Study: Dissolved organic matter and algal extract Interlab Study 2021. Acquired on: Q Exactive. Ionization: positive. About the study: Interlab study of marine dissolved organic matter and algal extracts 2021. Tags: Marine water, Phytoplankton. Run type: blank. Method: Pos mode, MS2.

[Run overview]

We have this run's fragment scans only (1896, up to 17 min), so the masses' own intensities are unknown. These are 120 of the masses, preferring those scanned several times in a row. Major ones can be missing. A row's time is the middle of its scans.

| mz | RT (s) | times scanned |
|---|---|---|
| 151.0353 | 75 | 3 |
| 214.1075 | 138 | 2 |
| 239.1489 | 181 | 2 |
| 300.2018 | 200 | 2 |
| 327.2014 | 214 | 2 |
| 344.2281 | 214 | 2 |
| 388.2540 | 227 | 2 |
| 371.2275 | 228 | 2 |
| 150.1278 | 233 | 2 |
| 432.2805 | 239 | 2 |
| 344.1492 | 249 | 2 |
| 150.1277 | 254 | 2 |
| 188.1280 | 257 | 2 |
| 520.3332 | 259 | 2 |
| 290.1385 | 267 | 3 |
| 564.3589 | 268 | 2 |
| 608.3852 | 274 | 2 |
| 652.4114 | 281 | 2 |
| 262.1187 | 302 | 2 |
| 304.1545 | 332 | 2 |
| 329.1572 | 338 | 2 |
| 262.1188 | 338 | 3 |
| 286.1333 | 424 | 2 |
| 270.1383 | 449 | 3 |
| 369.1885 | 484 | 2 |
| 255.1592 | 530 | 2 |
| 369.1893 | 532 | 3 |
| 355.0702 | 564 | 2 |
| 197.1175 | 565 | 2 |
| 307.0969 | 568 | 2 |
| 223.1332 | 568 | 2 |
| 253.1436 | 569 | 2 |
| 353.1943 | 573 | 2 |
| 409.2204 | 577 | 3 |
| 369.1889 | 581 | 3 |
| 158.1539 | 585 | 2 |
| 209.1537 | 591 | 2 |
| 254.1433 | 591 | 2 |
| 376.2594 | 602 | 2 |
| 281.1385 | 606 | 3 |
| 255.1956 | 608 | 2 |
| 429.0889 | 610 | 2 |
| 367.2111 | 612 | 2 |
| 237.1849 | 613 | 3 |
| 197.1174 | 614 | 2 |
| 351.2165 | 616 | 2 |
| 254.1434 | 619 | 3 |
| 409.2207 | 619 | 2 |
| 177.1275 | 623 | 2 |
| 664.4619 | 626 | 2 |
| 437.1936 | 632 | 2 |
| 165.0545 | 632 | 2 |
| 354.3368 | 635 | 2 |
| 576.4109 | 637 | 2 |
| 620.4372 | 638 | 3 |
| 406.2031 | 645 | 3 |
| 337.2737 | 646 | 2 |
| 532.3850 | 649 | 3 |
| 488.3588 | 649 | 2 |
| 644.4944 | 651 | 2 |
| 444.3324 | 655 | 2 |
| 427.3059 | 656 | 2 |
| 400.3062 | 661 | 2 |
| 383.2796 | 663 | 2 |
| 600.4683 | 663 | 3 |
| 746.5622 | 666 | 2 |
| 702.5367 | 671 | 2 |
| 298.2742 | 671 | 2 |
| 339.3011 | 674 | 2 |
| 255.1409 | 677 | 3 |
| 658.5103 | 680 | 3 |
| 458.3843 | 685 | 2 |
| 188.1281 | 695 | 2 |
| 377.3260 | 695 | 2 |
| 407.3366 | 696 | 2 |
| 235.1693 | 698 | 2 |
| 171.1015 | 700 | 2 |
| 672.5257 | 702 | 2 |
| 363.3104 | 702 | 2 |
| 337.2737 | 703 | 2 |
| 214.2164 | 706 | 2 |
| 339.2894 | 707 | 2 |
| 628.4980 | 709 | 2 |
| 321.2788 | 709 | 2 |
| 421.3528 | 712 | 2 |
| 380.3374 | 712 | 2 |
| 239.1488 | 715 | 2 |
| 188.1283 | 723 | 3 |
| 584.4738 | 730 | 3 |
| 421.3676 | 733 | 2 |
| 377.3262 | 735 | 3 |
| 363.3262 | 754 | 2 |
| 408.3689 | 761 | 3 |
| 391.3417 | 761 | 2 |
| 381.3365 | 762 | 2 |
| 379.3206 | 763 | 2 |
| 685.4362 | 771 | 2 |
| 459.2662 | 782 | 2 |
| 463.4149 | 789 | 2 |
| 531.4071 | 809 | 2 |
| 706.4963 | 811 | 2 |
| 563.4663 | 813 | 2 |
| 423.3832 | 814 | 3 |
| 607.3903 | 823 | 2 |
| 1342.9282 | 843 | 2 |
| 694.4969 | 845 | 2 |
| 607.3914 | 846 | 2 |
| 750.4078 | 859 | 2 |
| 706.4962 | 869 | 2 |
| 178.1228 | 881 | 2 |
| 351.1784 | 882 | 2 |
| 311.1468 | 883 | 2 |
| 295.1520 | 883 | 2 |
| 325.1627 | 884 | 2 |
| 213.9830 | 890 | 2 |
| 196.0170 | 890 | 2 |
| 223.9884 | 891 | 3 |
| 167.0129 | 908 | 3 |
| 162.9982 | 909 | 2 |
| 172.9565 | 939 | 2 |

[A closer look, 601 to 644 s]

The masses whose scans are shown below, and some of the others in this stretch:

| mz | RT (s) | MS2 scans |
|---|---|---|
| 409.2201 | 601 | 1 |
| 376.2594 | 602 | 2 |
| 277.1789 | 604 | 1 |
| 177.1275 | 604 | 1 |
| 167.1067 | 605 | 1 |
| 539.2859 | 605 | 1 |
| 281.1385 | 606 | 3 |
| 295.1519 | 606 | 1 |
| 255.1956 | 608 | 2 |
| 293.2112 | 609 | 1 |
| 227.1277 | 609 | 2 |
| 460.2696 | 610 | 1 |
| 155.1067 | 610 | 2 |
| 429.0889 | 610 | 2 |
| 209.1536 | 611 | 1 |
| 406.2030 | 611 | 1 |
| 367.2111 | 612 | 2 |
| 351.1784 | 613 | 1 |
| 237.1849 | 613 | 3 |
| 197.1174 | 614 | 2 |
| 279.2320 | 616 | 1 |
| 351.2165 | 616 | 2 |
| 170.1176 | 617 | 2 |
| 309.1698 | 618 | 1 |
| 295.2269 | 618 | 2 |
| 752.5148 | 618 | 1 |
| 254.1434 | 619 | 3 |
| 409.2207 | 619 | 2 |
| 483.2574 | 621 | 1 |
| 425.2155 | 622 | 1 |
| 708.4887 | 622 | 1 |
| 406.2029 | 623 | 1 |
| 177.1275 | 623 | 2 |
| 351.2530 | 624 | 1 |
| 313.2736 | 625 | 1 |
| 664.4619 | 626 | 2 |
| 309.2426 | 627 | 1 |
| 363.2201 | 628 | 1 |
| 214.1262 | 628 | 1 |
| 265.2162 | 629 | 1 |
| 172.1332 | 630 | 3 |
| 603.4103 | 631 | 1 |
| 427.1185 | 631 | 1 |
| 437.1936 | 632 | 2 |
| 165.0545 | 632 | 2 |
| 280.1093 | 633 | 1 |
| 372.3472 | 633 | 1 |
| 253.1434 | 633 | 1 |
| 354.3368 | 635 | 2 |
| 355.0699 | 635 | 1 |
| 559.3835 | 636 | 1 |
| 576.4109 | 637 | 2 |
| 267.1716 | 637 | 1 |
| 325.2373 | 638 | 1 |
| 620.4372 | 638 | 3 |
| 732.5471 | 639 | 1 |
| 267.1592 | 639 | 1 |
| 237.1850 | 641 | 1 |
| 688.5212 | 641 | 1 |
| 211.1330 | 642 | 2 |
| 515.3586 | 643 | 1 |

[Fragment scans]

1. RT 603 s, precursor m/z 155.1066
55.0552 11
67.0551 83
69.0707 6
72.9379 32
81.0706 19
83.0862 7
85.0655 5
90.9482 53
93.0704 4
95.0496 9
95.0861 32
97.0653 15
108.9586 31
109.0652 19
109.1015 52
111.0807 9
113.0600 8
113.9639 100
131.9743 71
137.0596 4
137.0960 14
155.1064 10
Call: Likely formula C9H14O2 ([M+H]+, ion C9H15O2+). Some main peaks are unassigned, so the spectrum may be mixed.

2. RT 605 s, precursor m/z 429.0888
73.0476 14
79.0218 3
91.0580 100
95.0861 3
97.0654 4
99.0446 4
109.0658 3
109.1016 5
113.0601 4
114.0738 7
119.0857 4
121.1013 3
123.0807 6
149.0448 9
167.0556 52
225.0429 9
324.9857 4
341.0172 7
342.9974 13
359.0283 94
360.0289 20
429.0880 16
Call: Likely siloxane background ion.

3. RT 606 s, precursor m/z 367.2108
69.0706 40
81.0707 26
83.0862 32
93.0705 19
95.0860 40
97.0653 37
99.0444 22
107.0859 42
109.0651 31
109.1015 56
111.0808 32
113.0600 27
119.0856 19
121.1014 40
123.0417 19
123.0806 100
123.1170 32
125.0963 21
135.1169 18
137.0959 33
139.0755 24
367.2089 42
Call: Ion formula probably C20H31O6+.
Peaks:
- 69.0706: C5H9+
- 81.0707: C6H9+
- 83.0862: C6H11+
- 93.0705: C7H9+
- 95.0860: C7H11+
- 97.0653: C6H9O+
- 99.0444: C5H7O2+
- 107.0859: C8H11+
- 109.0651: C7H9O+
- 109.1015: C8H13+
- 111.0808: C7H11O+
- 113.0600: C6H9O2+
- 119.0856: C9H11+
- 139.0755: C8H11O2+
- 367.2089: C20H31O6+ (precursor)

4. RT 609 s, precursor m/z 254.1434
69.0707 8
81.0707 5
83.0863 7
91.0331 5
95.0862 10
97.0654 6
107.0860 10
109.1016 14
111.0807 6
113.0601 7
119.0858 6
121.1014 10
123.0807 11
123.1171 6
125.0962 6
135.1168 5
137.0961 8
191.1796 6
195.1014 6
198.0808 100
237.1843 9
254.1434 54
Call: C11H19N5S, seen as [M+H]+; assigned to Irgarol, CSc1nc(NC2CC2)nc(NC(C)(C)C)n1. Class: Triazines.
Ranked candidates for C11H19N5S [M+H]+:
- Irgarol, CSc1nc(NC2CC2)nc(NC(C)(C)C)n1 100%
- none of these 0%
Peaks:
- 69.0707: C5H9+ loss of C6H11N5S
- 81.0707: C6H9+ loss of C5H11N5S
- 83.0863: C6H11+ loss of C5H9N5S
- 91.0331: C2H7N2S+ loss of C9H13N3
- 95.0862: C7H11+ loss of C4H9N5S
- 107.0860: C8H11+ loss of C3H9N5S
- 109.1016: C8H13+ loss of C3H7N5S
- 198.0808: C7H12N5S+ (*Nc1nc(NC2CC2)nc(SC)n1)
- 254.1434: C11H20N5S+ (precursor)

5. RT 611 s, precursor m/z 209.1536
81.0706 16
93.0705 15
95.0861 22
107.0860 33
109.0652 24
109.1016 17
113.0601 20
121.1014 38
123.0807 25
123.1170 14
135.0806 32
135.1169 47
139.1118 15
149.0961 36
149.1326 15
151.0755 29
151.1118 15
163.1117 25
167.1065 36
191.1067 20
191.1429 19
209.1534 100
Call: The ion is C13H21O2+.
Peaks:
- 81.0706: C6H9+ loss of C7H12O2
- 93.0705: C7H9+ loss of C6H12O2
- 95.0861: C7H11+ loss of C6H10O2
- 107.0860: C8H11+ loss of C5H10O2
- 109.0652: C7H9O+ loss of C6H12O
- 109.1016: C8H13+ loss of C5H8O2
- 113.0601: C6H9O2+ loss of C7H12
- 135.0806: C9H11O+ loss of C4H10O
- 139.1118: C9H15O+ loss of C4H6O
- 149.0961: C10H13O+ loss of C3H8O
- 149.1326: C11H17+ loss of C2H4O2
- 151.0755: C9H11O2+ loss of C4H10
- 151.1118: C10H15O+ loss of C3H6O
- 163.1117: C11H15O+ loss of C2H6O
- 167.1065: C10H15O2+ loss of C3H6
- 191.1429: C13H19O+ loss of H2O
- 209.1534: C13H21O2+ (precursor)

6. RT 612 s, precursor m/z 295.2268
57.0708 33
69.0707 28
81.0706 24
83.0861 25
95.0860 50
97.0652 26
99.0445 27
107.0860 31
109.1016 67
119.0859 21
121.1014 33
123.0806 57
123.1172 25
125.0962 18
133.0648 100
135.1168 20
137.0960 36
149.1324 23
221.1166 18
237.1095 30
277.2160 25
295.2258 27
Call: The ion is C18H31O3+.
Peaks:
- 57.0708: C4H9+
- 69.0707: C5H9+
- 81.0706: C6H9+
- 83.0861: C6H11+
- 95.0860: C7H11+
- 97.0652: C6H9O+ loss of C12H22O2
- 99.0445: C5H7O2+ loss of C13H24O
- 107.0860: C8H11+ loss of C10H20O3
- 109.1016: C8H13+ loss of C10H18O3
- 119.0859: C9H11+ loss of C9H20O3
- 133.0648: C9H9O+
- 149.1324: C11H17+ loss of C7H14O3
- 277.2160: C18H29O2+ loss of H2O
- 295.2258: C18H31O3+ (precursor)

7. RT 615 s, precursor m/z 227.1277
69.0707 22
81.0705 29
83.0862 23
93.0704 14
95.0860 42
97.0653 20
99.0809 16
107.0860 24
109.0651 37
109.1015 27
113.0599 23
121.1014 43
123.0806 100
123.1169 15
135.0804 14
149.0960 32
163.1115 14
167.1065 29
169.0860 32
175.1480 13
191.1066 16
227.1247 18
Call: Likely formula C12H18O4 ([M+H]+, ion C12H19O4+).
Peaks:
- 69.0707: C5H9+ loss of C7H10O4
- 81.0705: C6H9+ loss of C6H10O4
- 83.0862: C6H11+ loss of C6H8O4
- 93.0704: C7H9+ loss of C5H10O4
- 95.0860: C7H11+ loss of C5H8O4
- 97.0653: C6H9O+ loss of C6H10O3
- 99.0809: C6H11O+ loss of C6H8O3
- 107.0860: C8H11+ loss of C4H8O4
- 109.0651: C7H9O+ loss of C5H10O3
- 109.1015: C8H13+ loss of C4H6O4
- 113.0599: C6H9O2+ loss of C6H10O2
- 135.0804: C9H11O+ loss of C3H8O3
- 149.0960: C10H13O+ loss of C2H6O3
- 163.1115: C11H15O+ loss of CH2O2 + H2O
- 167.1065: C10H15O2+ loss of C2H4O2
- 169.0860: C9H13O3+ loss of C3H6O
- 191.1066: C12H15O2+ loss of 2 H2O

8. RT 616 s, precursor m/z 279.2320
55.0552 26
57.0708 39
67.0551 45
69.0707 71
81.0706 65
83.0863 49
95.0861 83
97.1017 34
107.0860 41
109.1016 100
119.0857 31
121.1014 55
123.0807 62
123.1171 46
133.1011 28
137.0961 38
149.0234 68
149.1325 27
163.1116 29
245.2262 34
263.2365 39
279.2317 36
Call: Ion formula probably C18H31O2+.
Peaks:
- 55.0552: C4H7+
- 57.0708: C4H9+
- 67.0551: C5H7+
- 69.0707: C5H9+
- 81.0706: C6H9+ loss of C12H22O2
- 83.0863: C6H11+ loss of C12H20O2
- 95.0861: C7H11+ loss of C11H20O2
- 97.1017: C7H13+ loss of C11H18O2
- 107.0860: C8H11+ loss of C10H20O2
- 109.1016: C8H13+ loss of C10H18O2
- 119.0857: C9H11+ loss of C9H20O2
- 133.1011: C10H13+ loss of C8H18O2
- 149.1325: C11H17+ loss of C7H14O2
- 163.1116: C11H15O+ loss of C7H16O
- 279.2317: C18H31O2+ (precursor)

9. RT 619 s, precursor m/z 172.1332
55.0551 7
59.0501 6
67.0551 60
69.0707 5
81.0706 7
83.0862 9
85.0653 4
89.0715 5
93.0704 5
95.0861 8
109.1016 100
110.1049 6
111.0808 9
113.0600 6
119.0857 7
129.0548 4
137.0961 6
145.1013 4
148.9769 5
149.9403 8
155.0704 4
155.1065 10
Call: The ion is C9H18NO2+.
Peaks:
- 55.0551: C4H7+ loss of C5H11NO2
- 59.0501: C3H7O+ loss of C6H11NO
- 67.0551: C5H7+ loss of C4H11NO2
- 69.0707: C5H9+ loss of C4H9NO2
- 81.0706: C6H9+ loss of C3H9NO2
- 83.0862: C6H11+ loss of C3H7NO2
- 85.0653: C5H9O+ loss of C4H9NO
- 93.0704: C7H9+
- 95.0861: C7H11+ loss of C2H7NO2
- 109.1016: C8H13+ loss of CH5NO2
- 111.0808: C7H11O+ loss of C2H7NO
- 113.0600: C6H9O2+ loss of C3H9N
- 119.0857: C9H11+ loss of 2 H2O + NH3
- 155.1065: C9H15O2+ loss of NH3

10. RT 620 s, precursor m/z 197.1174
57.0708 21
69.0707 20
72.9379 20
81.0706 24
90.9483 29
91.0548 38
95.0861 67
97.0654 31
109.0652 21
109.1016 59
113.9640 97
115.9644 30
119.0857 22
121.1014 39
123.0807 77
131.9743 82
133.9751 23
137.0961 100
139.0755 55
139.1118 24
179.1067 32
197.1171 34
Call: The ion is C11H17O3+.
Peaks:
- 57.0708: C4H9+ loss of C7H8O3
- 69.0707: C5H9+ loss of C6H8O3
- 81.0706: C6H9+ loss of C5H8O3
- 91.0548: C7H7+ loss of C4H10O3
- 95.0861: C7H11+ loss of C4H6O3
- 97.0654: C6H9O+ loss of C5H8O2
- 109.0652: C7H9O+ loss of C4H8O2
- 109.1016: C8H13+ loss of C3H4O3
- 119.0857: C9H11+ loss of C2H6O3
- 139.0755: C8H11O2+ loss of C3H6O
- 139.1118: C9H15O+ loss of C2H2O2
- 179.1067: C11H15O2+ loss of H2O
- 197.1171: C11H17O3+ (precursor)

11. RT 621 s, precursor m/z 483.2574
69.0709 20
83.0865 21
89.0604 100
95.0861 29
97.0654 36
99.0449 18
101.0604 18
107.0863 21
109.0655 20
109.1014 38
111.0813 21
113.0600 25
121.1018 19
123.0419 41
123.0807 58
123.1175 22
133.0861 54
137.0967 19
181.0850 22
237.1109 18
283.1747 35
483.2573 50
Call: Ranked ion formulas (unconfirmed): C25H39O9+, score 0.21. By mass alone: 107.0863 C8H11+, 89.0604 C4H9O2+, 83.0865 C6H11+, 69.0709 C5H9+. Possible markers: 89.0604 (polyethylene glycol unit).

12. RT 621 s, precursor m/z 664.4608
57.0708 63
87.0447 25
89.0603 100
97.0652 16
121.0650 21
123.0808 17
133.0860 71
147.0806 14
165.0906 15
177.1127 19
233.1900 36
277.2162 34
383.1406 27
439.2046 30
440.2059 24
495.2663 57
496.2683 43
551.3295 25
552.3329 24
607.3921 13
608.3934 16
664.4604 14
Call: Ion formula probably C34H66NO11+.
Peaks:
- 57.0708: C4H9+
- 87.0447: C4H7O2+
- 89.0603: C4H9O2+
- 97.0652: C6H9O+
- 121.0650: C8H9O+
- 133.0860: C6H13O3+
- 147.0806: C10H11O+
- 165.0906: C10H13O2+
- 177.1127: C8H17O4+
- 233.1900: C16H25O+
- 277.2162: C18H29O2+
- 664.4604: C34H66NO11+ (precursor)

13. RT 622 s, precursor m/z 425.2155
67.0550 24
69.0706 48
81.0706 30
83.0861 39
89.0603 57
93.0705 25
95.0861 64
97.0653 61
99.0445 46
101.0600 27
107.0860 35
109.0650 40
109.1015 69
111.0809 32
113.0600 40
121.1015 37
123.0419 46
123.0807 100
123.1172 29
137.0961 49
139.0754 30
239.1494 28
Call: Ranked ion formulas (unconfirmed): C22H33O8+, score 0.27. By mass alone: 89.0603 C4H9O2+, 83.0861 C6H11+, 81.0706 C6H9+, 69.0706 C5H9+, 67.0550 C5H7+. Possible markers: 89.0603 (polyethylene glycol unit).

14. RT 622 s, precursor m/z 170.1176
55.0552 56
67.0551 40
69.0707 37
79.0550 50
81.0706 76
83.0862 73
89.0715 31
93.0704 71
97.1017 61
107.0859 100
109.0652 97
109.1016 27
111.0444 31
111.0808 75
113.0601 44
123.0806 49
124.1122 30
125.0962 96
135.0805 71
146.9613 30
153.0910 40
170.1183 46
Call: Likely formula C9H15NO2 ([M+H]+, ion C9H16NO2+).
Peaks:
- 55.0552: C4H7+ loss of C5H9NO2
- 67.0551: C5H7+ loss of C4H9NO2
- 69.0707: C5H9+ loss of C4H7NO2
- 79.0550: C6H7+ loss of C3H9NO2
- 81.0706: C6H9+ loss of C3H7NO2
- 83.0862: C6H11+ loss of C3H5NO2
- 93.0704: C7H9+ loss of C2H7NO2
- 97.1017: C7H13+ loss of C2H3NO2
- 107.0859: C8H11+ loss of CH5NO2
- 109.0652: C7H9O+ loss of C2H7NO
- 109.1016: C8H13+ loss of CH3NO2
- 111.0444: C6H7O2+ loss of C3H9N
- 111.0808: C7H11O+ loss of C2H5NO
- 113.0601: C6H9O2+ loss of C3H7N
- 124.1122: C8H14N+ loss of CH2O2
- 135.0805: C9H11O+ loss of H2O + NH3
- 153.0910: C9H13O2+ loss of NH3
- 170.1183: C9H16NO2+ (precursor)

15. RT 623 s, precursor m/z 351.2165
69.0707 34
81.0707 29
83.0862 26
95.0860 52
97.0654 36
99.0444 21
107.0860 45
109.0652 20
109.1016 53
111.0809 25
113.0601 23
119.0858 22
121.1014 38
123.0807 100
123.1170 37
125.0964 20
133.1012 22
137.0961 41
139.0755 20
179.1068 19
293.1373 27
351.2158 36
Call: Ranked ion formulas (unconfirmed): C20H31O5+, score 0.53. Assuming C20H31O5+: fragment formulas: 293.1373 C16H21O5+, 179.1068 C11H15O2+, 139.0755 C8H11O2+, 133.1012 C10H13+, 119.0858 C9H11+, 113.0601 C6H9O2+, 111.0809 C7H11O+, 109.1016 C8H13+, 109.0652 C7H9O+, 107.0860 C8H11+, 99.0444 C5H7O2+, 97.0654 C6H9O+, 95.0860 C7H11+, 83.0862 C6H11+, 81.0707 C6H9+, 69.0707 C5H9+.

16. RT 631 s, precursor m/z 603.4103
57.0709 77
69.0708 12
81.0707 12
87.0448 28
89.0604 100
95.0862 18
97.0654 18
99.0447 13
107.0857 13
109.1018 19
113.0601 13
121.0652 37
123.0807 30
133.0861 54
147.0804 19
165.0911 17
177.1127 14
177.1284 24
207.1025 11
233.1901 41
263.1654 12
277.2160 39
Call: Ion formula probably C32H59O10+.
Peaks:
- 57.0709: C4H9+
- 69.0708: C5H9+
- 81.0707: C6H9+
- 87.0448: C4H7O2+
- 89.0604: C4H9O2+
- 95.0862: C7H11+
- 97.0654: C6H9O+
- 99.0447: C5H7O2+
- 107.0857: C8H11+
- 109.1018: C8H13+
- 113.0601: C6H9O2+
- 121.0652: C8H9O+
- 133.0861: C6H13O3+
- 147.0804: C10H11O+
- 165.0911: C10H13O2+
- 177.1127: C8H17O4+
- 177.1284: C12H17O+
- 207.1025: C12H15O3+
- 233.1901: C16H25O+
- 263.1654: C16H23O3+
- 277.2160: C18H29O2+

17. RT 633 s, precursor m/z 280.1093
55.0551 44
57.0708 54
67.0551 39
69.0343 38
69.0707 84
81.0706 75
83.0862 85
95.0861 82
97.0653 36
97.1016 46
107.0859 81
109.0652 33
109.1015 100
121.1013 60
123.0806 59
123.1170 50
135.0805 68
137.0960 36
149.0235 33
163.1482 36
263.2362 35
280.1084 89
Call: Ranked ion formulas (unconfirmed): C14H19NO3P+, score 0.34; C15H19ClNO2+, score 0.16. By mass alone: 97.1016 C7H13+, 83.0862 C6H11+, 69.0707 C5H9+, 67.0551 C5H7+, 57.0708 C4H9+, 55.0551 C4H7+.

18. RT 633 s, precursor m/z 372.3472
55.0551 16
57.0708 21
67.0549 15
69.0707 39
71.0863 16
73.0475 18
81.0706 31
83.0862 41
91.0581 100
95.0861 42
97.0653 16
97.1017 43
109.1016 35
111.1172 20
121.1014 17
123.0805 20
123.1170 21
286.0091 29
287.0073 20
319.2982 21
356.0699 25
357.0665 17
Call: Ion formula probably C22H46NO3+. Another ion of the same compound would help confirm this.
Peaks:
- 55.0551: C4H7+
- 57.0708: C4H9+
- 67.0549: C5H7+
- 69.0707: C5H9+
- 71.0863: C5H11+
- 81.0706: C6H9+
- 83.0862: C6H11+
- 95.0861: C7H11+
- 97.0653: C6H9O+
- 97.1017: C7H13+
- 109.1016: C8H13+
- 111.1172: C8H15+
- 319.2982: C22H39O+ loss of 2 H2O + NH3

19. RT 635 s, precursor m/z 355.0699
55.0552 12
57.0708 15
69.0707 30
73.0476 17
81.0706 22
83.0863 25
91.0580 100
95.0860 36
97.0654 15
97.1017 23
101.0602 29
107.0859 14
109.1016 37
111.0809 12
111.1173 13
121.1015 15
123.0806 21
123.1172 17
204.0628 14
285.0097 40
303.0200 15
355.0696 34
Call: By mass alone: 111.1173 C8H15+, 97.1017 C7H13+, 83.0863 C6H11+, 81.0706 C6H9+, 69.0707 C5H9+, 57.0708 C4H9+, 55.0552 C4H7+.

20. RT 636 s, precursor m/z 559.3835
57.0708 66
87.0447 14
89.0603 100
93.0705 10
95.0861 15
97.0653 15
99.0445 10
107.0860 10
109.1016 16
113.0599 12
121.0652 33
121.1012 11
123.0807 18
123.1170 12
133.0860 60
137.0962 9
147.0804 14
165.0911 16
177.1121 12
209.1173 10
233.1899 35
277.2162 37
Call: [M+H]+ of C30H54O9; a weak lead is Anapoe-X-114, CC(C)(C)CC(C)(C)c1ccc(OCCOCCOCCOCCOCCOCCOCCOCCO)cc1 or something close to it.
Ranked candidates for C30H54O9 [M+H]+:
- Anapoe-X-114, CC(C)(C)CC(C)(C)c1ccc(OCCOCCOCCOCCOCCOCCOCCOCCO)cc1 28%
- CCCCCCCCc1ccc(OCCOCCOCCOCCOCCOCCOCCOCCO)cc1 4%
- none of these 68%
Peaks:
- 57.0708: C4H9+
- 87.0447: C4H7O2+
- 89.0603: C4H9O2+
- 93.0705: C7H9+
- 95.0861: C7H11+
- 97.0653: C6H9O+
- 99.0445: C5H7O2+
- 107.0860: C8H11+
- 109.1016: C8H13+
- 113.0599: C6H9O2+
- 121.0652: C8H9O+
- 133.0860: C6H13O3+
- 147.0804: C10H11O+
- 165.0911: C10H13O2+
- 177.1121: C8H17O4+
- 209.1173: C12H17O3+
- 233.1899: C16H25O+
- 277.2162: C18H29O2+

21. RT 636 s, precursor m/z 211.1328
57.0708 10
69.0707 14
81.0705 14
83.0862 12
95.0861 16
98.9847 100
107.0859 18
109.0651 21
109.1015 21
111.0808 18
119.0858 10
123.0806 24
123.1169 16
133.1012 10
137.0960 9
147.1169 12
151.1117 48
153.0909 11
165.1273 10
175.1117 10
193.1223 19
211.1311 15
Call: Likely formula C12H18O3 ([M+H]+, ion C12H19O3+).
Peaks:
- 57.0708: C4H9+ loss of C8H10O3
- 69.0707: C5H9+ loss of C7H10O3
- 81.0705: C6H9+ loss of C6H10O3
- 83.0862: C6H11+ loss of C6H8O3
- 95.0861: C7H11+ loss of C5H8O3
- 107.0859: C8H11+ loss of C4H8O3
- 109.0651: C7H9O+ loss of C5H10O2
- 109.1015: C8H13+ loss of C4H6O3
- 111.0808: C7H11O+ loss of C5H8O2
- 119.0858: C9H11+ loss of C3H8O3
- 133.1012: C10H13+ loss of C2H6O3
- 147.1169: C11H15+ loss of CH2O2 + H2O
- 151.1117: C10H15O+ loss of C2H4O2
- 153.0909: C9H13O2+ loss of C3H6O
- 165.1273: C11H17O+ loss of CH2O2
- 175.1117: C12H15O+ loss of 2 H2O
- 193.1223: C12H17O2+ loss of H2O

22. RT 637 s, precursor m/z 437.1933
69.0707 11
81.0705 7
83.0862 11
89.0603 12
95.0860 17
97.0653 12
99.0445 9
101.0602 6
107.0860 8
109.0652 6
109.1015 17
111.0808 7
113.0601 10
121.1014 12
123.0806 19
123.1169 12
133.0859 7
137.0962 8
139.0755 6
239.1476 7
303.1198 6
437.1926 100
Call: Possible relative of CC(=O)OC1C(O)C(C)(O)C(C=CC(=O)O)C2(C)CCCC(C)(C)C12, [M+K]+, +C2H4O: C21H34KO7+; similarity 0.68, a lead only. Ranked ion formulas (unconfirmed): C26H29O6+, score 0.09. By mass alone: 89.0603 C4H9O2+, 83.0862 C6H11+, 69.0707 C5H9+. Possible markers: 89.0603 (polyethylene glycol unit).

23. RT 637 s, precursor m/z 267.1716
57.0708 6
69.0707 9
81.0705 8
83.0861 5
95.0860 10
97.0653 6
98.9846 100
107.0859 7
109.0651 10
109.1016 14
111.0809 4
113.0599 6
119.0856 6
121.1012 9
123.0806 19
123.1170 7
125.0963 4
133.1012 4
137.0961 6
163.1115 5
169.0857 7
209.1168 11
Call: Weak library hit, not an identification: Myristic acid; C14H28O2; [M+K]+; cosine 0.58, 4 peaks. Ranked ion formulas (unconfirmed): C12H28O4P+, score 0.30; C14H28KO2+, score 0.08. By mass alone: 83.0861 C6H11+, 69.0707 C5H9+, 57.0708 C4H9+.

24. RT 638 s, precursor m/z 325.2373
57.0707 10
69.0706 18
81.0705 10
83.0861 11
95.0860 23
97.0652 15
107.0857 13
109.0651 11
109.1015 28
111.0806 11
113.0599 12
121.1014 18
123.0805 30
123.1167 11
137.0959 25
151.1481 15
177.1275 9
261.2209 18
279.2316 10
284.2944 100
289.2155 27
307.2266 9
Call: Ion formula probably C19H33O4+.
Peaks:
- 57.0707: C4H9+
- 69.0706: C5H9+
- 81.0705: C6H9+
- 83.0861: C6H11+
- 95.0860: C7H11+
- 97.0652: C6H9O+
- 107.0857: C8H11+
- 109.0651: C7H9O+
- 109.1015: C8H13+
- 111.0806: C7H11O+
- 113.0599: C6H9O2+
- 151.1481: C11H19+ loss of C8H14O4
- 177.1275: C12H17O+ loss of C7H16O3
- 261.2209: C18H29O+ loss of CH2O2 + H2O
- 279.2316: C18H31O2+ loss of CH2O2
- 289.2155: C19H29O2+ loss of 2 H2O
- 307.2266: C19H31O3+ loss of H2O

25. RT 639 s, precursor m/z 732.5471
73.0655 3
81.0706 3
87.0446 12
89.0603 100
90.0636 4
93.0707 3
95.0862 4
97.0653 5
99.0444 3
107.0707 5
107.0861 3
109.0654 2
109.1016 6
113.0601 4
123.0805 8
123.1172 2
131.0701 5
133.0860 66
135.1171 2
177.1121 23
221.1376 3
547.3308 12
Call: Likely formula C36H74O13 ([M+NH4]+, ion C36H78NO13+). Class: Organooxygen compounds.
Ranked candidates for C36H74O13 [M+NH4]+:
- CCCCCCCCCCCCOCCOCCOCCOCCOCCOCCOCCOCCOCCOCCOCCOCCO 50%
- none of these 50%
Peaks:
- 87.0446: C4H7O2+
- 89.0603: C4H9O2+
- 95.0862: C7H11+
- 97.0653: C6H9O+
- 107.0707: C4H11O3+
- 109.1016: C8H13+
- 131.0701: C6H11O3+
- 133.0860: C6H13O3+
- 177.1121: C8H17O4+
- 547.3308: C24H51O13+ loss of C12H27N

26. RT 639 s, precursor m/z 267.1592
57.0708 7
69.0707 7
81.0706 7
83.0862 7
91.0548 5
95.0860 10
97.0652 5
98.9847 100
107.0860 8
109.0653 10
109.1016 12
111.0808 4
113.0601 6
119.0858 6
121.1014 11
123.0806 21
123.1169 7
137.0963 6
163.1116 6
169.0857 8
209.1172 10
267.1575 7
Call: The ion is C15H23O4+. Some main peaks are unassigned, so the spectrum may be mixed.

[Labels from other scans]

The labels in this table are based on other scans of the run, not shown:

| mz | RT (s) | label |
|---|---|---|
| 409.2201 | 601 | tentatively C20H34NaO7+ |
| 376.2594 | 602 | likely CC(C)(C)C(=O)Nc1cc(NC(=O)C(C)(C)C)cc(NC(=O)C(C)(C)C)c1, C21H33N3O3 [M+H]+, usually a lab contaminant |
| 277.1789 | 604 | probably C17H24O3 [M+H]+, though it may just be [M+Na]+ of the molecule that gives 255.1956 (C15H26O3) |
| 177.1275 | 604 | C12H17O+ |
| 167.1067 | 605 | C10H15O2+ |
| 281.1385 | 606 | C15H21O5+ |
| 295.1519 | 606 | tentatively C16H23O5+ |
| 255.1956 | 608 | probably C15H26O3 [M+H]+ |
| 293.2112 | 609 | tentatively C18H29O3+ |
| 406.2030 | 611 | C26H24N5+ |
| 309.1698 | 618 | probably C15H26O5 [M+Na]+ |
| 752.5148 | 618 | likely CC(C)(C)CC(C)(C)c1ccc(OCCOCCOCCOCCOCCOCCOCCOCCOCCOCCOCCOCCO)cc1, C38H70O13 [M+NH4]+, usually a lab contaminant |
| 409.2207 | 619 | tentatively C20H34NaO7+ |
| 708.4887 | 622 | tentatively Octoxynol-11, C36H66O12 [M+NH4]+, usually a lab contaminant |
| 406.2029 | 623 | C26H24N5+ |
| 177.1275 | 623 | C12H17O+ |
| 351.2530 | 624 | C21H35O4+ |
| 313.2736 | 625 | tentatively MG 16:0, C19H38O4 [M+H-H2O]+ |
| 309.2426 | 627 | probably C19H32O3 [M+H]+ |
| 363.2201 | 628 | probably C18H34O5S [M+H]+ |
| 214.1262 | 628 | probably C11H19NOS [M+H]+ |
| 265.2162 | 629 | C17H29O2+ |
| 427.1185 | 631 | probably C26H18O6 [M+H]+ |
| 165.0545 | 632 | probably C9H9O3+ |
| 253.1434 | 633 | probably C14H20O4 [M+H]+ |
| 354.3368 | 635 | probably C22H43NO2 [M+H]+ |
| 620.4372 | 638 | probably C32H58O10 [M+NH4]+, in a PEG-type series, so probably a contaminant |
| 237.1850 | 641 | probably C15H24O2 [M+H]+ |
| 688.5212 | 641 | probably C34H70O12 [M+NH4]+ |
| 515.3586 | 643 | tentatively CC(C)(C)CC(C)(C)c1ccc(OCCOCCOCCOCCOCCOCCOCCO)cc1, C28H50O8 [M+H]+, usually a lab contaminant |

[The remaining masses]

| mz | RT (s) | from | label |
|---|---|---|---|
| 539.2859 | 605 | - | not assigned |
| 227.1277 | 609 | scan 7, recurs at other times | probably C12H18O4 [M+H]+ (perhaps background, or a peak's tail) |
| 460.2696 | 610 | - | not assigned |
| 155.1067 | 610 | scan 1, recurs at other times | probably C9H14O2 [M+H]+ (the spectrum may be mixed) (perhaps background, or a peak's tail) |
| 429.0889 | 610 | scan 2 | probably a siloxane background ion |
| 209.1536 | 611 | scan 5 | C13H21O2+ |
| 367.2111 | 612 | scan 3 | tentatively C20H31O6+ |
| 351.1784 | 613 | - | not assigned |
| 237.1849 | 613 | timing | probably [M+H-H2O]+ of the molecule that gives 255.1956 (C15H26O3) |
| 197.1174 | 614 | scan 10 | C11H17O3+ |
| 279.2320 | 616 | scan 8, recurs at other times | tentatively C18H31O2+ (perhaps background, or a peak's tail) |
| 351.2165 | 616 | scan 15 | not assigned |
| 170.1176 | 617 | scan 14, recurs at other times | probably C9H15NO2 [M+H]+ (perhaps background, or a peak's tail) |
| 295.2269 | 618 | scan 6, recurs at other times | C18H31O3+ (perhaps background, or a peak's tail) |
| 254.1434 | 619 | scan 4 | Irgarol, C11H19N5S [M+H]+ |
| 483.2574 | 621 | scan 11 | not assigned |
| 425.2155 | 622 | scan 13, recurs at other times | not assigned (perhaps background, or a peak's tail) |
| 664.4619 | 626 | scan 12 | tentatively C34H66NO11+, in a PEG-type series, so probably a contaminant |
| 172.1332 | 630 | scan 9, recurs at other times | C9H18NO2+ (perhaps background, or a peak's tail) |
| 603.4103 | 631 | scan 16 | tentatively C32H59O10+, in a PEG-type series, so probably a contaminant |
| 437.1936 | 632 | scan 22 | not assigned |
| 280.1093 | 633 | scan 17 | not assigned |
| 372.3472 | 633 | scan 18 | tentatively C22H46NO3+ |
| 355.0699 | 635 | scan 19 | not assigned |
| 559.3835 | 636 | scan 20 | tentatively Anapoe-X-114 or an isomer, C30H54O9 [M+H]+, usually a lab contaminant |
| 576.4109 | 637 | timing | probably [M+NH4]+ of the molecule that gives 559.3835 (tentatively Anapoe-X-114 or an isomer), usually a lab contaminant |
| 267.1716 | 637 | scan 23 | not assigned |
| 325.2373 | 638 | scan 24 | tentatively C19H33O4+ |
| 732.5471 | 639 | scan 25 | probably C36H74O13 [M+NH4]+ |
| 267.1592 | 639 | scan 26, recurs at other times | probably C15H23O4+ (the spectrum may be mixed) (perhaps background, or a peak's tail) |
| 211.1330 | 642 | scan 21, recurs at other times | probably C12H18O3 [M+H]+ (perhaps background, or a peak's tail) |

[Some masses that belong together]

- At 608 s, 2 masses probably come from one molecule, C15H26O3: 255.1956 [M+H]+ and 237.1849 [M+H-H2O]+.
- At 636 s, 2 masses probably come from one molecule, tentatively Anapoe-X-114 or an isomer (C30H54O9), usually a lab contaminant: 559.3835 [M+H]+ and 576.4109 [M+NH4]+.